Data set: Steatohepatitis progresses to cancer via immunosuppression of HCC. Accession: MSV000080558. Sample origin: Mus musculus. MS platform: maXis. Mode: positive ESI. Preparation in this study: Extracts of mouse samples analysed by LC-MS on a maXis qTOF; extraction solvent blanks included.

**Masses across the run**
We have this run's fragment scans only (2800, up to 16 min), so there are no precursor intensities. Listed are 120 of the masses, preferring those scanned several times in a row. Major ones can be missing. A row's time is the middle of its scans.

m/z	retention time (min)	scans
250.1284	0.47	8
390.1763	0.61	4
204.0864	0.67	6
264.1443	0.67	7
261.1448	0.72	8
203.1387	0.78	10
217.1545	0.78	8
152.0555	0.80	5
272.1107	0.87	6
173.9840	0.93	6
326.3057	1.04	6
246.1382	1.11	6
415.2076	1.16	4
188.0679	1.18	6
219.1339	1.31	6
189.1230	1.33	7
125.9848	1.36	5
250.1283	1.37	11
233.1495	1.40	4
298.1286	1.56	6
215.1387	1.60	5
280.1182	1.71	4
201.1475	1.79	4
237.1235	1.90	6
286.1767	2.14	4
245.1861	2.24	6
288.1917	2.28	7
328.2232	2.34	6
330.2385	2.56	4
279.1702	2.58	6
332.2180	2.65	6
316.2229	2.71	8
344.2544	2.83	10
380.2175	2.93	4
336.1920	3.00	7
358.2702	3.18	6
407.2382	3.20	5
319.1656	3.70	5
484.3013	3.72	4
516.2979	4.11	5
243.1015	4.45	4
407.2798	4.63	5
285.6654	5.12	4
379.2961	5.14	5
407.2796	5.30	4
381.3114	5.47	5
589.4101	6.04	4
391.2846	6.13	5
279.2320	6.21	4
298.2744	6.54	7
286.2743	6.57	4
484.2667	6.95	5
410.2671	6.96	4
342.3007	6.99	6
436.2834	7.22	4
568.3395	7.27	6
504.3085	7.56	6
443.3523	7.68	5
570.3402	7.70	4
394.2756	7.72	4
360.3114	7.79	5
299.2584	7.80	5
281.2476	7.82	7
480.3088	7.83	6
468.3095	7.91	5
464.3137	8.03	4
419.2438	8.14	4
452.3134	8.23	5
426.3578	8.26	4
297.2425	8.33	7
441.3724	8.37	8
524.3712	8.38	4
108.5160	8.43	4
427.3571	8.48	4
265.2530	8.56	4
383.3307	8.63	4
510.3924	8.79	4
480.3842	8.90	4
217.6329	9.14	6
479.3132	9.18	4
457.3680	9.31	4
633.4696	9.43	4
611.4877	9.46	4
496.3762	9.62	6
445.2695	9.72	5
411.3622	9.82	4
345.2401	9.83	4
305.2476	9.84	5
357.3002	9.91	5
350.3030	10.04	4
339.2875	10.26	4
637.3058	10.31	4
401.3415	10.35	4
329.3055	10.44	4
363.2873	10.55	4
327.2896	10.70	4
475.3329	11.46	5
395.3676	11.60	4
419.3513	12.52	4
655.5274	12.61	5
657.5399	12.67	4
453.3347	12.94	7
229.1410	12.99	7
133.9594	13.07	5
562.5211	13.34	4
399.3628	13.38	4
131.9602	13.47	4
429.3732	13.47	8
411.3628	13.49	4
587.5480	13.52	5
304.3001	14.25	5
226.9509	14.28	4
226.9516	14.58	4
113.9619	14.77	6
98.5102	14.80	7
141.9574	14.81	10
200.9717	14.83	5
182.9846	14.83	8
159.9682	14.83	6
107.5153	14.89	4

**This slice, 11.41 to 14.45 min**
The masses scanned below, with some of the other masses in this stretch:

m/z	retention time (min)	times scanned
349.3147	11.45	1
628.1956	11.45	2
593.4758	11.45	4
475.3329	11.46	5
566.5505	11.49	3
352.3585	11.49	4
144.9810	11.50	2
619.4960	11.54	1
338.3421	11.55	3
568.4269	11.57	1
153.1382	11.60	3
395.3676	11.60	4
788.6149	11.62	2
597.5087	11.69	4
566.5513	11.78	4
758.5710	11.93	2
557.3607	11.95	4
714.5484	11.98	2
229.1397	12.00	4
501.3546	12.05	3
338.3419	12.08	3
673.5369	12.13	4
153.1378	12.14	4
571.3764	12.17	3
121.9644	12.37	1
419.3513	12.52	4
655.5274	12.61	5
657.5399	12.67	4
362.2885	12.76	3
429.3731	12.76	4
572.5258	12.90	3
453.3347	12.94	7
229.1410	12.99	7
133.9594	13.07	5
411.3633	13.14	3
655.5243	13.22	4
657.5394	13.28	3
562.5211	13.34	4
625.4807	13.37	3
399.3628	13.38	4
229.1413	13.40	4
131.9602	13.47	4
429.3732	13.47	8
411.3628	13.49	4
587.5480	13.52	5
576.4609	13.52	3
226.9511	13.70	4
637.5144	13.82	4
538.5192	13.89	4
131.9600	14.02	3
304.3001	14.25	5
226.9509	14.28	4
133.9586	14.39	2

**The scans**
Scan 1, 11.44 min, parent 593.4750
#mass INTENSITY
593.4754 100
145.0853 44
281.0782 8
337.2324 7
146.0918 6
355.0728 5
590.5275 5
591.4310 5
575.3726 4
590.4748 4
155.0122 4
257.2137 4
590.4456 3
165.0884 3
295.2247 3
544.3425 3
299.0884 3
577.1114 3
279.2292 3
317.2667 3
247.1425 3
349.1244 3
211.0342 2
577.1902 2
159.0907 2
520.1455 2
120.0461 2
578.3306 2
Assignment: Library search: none. No formula scored well. Fragments with one fitting formula: 159.0907 C10H11N2+, 146.0918 C5H12N3O2+, 145.0853 C7H13O3+.

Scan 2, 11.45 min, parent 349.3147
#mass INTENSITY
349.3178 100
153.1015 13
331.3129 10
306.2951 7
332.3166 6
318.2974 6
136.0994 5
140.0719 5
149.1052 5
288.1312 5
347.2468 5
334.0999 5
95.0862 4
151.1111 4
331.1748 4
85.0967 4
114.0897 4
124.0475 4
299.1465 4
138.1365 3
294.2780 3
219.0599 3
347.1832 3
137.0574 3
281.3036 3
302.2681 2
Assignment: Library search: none. No formula scored well.

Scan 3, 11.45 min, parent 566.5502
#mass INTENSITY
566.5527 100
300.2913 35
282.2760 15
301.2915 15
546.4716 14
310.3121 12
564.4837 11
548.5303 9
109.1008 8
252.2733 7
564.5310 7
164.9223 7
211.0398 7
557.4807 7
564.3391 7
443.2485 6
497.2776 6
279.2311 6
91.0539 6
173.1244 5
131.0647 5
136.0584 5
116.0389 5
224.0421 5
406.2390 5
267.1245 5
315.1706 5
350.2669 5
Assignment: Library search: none. No formula scored well. Fragments with one fitting formula: 109.1008 C8H13+, 91.0539 C7H7+. Commonly read as 91.0539 (benzyl or tropylium), though other structures fit.

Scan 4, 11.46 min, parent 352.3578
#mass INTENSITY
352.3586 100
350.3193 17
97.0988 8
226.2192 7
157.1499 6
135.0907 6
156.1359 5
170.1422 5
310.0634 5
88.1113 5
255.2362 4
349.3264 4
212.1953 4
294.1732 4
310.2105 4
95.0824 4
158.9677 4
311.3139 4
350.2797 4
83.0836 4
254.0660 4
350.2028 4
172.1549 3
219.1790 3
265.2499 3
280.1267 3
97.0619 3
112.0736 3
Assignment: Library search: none. No formula scored well. Fragments with one fitting formula: 135.0907 C8H11N2+, 88.1113 C5H14N+.

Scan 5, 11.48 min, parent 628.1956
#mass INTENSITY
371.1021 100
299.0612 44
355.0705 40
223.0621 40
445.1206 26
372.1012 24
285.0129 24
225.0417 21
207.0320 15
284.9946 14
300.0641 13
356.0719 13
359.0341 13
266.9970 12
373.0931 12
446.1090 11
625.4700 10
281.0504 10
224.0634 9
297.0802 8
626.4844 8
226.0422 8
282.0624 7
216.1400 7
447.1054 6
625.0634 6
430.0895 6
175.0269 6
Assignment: Likely siloxane background ion. Estimated probability 0.95.

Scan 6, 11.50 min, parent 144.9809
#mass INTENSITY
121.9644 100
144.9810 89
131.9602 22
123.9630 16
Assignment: Likely inorganic or metal-containing ion. Estimated probability 0.80.

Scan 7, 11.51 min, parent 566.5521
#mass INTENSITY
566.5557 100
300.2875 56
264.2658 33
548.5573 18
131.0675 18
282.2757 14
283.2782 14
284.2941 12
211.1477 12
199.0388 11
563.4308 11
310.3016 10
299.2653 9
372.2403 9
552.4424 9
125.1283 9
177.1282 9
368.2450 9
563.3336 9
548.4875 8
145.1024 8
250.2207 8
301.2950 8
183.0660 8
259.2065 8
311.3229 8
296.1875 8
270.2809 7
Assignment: Cer 18:1;O2/18:0, C36H71NO3, [M+H]+; ceramide by its class-specific fragments.
Peak assignments:
- 300.2875 = C18H38NO2+
- 284.2941 = C18H38NO+

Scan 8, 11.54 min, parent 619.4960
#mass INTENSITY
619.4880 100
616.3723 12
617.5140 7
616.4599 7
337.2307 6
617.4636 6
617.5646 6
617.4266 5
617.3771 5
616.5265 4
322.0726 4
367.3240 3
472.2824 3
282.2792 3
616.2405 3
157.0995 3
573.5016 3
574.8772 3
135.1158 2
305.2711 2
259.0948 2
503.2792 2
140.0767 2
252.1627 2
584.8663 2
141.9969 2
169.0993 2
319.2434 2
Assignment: Ion formula probably C38H67O6+. A better scan would help confirm this.

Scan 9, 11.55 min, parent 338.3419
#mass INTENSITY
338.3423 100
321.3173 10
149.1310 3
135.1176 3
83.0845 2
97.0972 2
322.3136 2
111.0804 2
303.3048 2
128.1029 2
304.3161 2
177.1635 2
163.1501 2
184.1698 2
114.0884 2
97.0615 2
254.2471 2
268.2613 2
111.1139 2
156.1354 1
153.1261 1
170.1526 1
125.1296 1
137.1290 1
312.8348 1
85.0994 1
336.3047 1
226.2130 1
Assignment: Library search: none. No formula scored well. Fragments with one fitting formula: 111.0804 C7H11O+, 83.0845 C6H11+.

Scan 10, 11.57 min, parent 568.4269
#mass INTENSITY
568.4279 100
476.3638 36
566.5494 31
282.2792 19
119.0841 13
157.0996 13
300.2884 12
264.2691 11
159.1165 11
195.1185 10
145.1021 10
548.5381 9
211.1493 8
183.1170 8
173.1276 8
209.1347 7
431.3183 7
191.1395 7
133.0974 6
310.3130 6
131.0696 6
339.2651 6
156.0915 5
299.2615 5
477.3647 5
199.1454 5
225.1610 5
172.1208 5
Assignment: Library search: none. No formula scored well. Fragments with one fitting formula: 173.1276 C8H17N2O2+, 159.1165 C12H15+, 131.0696 C6H11O3+.

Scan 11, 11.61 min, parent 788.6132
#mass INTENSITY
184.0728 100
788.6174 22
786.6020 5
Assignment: phosphatidylcholine; PC 36:1; C44H86NO8P; [M+H]+.
Peak assignments:
- 788.6174 = C44H87NO8P+ (precursor)
- 184.0728 = C5H15NO4P+

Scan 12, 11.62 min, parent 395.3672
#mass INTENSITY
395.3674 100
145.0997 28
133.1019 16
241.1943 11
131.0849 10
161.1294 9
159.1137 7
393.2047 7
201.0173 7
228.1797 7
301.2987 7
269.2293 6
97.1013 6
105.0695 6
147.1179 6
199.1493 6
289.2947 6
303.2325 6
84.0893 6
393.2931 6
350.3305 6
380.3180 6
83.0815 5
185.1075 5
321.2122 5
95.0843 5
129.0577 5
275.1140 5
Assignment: Ion formula probably C29H47+.

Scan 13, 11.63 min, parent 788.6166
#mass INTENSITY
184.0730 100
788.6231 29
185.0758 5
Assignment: Lipid: PC 36:1 (C44H86NO8P, [M+H]+). Only the total of carbons and double bonds is known.
Peak assignments:
- 184.0730 = C5H15NO4P+

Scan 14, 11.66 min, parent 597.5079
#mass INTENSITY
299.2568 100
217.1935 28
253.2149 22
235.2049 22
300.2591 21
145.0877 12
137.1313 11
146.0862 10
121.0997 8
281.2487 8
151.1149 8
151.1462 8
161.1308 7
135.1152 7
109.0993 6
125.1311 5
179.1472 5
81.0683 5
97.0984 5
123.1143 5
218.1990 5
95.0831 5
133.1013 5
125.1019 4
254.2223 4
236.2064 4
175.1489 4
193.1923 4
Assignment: Ion formula probably C36H69O6+. A better scan would help confirm this. Estimated probability 0.80.
Peak assignments:
- 299.2568 = C18H35O3+
- 253.2149 = C16H29O2+
- 235.2049 = C16H27O+
- 217.1935 = C16H25+
- 161.1308 = C12H17+
- 137.1313 = C10H17+
- 135.1152 = C10H15+
- 133.1013 = C10H13+
- 125.1311 = C9H17+
- 121.0997 = C9H13+

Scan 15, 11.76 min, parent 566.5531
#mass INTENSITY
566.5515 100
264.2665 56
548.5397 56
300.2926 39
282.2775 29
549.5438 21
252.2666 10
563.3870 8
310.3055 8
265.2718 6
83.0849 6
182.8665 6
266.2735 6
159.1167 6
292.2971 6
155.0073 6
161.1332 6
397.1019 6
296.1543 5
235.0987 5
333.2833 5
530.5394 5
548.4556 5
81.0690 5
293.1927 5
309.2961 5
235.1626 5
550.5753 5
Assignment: The fragments point to ceramide: Cer 18:1;O2/18:0, C36H71NO3, [M+H]+.
Peak assignments:
- 566.5515 = C36H72NO3+ (precursor)
- 548.5397 = C36H70NO2+ (H2O lost)
- 292.2971 = C20H38N+
- 282.2775 = C18H36NO+
- 264.2665 = C18H34N+
- 252.2666 = C17H34N+
- 159.1167 = C12H15+
- 83.0849 = C6H11+
- 81.0690 = C6H9+

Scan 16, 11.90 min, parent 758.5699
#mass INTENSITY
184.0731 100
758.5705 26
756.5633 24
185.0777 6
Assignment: Level 3: PC 34:2 | C42H80NO8P | [M+H]+.
Peak assignments:
- 758.5705 = C42H81NO8P+ (precursor)
- 184.0731 = C5H15NO4P+

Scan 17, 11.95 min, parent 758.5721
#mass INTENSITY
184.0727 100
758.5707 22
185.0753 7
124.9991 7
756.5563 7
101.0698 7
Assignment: PC 34:2, C42H80NO8P, [M+H]+; phosphatidylcholine by its class-specific fragments.
Peak assignments:
- 758.5707 = C42H81NO8P+ (precursor)
- 184.0727 = C5H15NO4P+
- 124.9991 = C2H6O4P+

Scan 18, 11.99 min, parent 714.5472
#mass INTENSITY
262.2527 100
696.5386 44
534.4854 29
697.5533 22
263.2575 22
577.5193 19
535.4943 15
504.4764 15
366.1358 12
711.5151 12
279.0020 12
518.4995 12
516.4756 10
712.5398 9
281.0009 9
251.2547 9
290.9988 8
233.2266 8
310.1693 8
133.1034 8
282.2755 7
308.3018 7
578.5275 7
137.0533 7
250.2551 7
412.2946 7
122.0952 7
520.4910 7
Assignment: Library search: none. No formula scored well. Fragments with one fitting formula: 122.0952 C8H12N+.

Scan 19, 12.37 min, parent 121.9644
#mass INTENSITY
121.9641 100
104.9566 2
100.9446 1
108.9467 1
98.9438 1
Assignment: Likely inorganic or metal-containing ion. Estimated probability 0.65.

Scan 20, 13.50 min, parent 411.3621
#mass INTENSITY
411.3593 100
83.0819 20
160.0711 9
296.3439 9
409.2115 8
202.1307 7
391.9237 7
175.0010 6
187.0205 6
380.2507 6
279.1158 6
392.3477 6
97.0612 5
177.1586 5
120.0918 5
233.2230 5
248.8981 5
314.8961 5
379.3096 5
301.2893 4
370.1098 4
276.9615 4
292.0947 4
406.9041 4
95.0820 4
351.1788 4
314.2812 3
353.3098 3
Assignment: Ion formula probably C29H47O+. A better scan would help confirm this.

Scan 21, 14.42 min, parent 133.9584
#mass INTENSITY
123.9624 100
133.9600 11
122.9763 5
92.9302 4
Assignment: Likely inorganic or metal-containing ion. A better scan would help confirm this. Estimated probability 0.78.

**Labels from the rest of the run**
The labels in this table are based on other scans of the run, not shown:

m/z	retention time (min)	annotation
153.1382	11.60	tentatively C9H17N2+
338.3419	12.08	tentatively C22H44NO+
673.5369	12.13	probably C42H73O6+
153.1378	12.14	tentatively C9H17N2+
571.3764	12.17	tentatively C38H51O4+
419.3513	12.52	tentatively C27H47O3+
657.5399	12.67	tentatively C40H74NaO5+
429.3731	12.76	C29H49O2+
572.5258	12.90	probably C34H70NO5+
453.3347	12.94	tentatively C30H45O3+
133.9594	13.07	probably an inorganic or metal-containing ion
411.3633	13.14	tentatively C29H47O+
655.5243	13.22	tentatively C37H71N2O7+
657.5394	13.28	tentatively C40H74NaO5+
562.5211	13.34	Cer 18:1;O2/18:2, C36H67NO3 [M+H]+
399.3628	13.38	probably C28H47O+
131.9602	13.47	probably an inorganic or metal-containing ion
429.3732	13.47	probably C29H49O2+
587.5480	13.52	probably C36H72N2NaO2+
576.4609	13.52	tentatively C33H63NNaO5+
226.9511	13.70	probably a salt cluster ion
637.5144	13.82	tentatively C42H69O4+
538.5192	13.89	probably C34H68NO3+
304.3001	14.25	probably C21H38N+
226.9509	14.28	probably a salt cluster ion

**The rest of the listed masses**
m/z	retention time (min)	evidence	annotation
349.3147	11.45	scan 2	unknown
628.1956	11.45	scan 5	probably a siloxane background ion
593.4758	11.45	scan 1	unknown
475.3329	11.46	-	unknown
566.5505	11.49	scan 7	Cer 18:1;O2/18:0, C36H71NO3 [M+H]+
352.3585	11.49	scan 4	unknown
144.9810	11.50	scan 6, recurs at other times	probably an inorganic or metal-containing ion (perhaps background, or a peak's tail)
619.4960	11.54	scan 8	tentatively C38H67O6+
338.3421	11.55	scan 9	unknown
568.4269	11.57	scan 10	unknown
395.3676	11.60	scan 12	tentatively C29H47+
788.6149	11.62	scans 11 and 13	PC 36:1, C44H86NO8P [M+H]+
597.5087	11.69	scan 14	tentatively C36H69O6+
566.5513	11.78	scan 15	Cer 18:1;O2/18:0, C36H71NO3 [M+H]+
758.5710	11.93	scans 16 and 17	PC 34:2, C42H80NO8P [M+H]+
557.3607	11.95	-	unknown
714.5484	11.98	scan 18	unknown
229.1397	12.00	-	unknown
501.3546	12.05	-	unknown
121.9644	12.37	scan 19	probably an inorganic or metal-containing ion
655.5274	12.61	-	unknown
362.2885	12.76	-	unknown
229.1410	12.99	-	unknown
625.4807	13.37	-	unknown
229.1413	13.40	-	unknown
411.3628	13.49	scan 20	tentatively C29H47O+
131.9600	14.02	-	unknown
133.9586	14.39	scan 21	probably an inorganic or metal-containing ion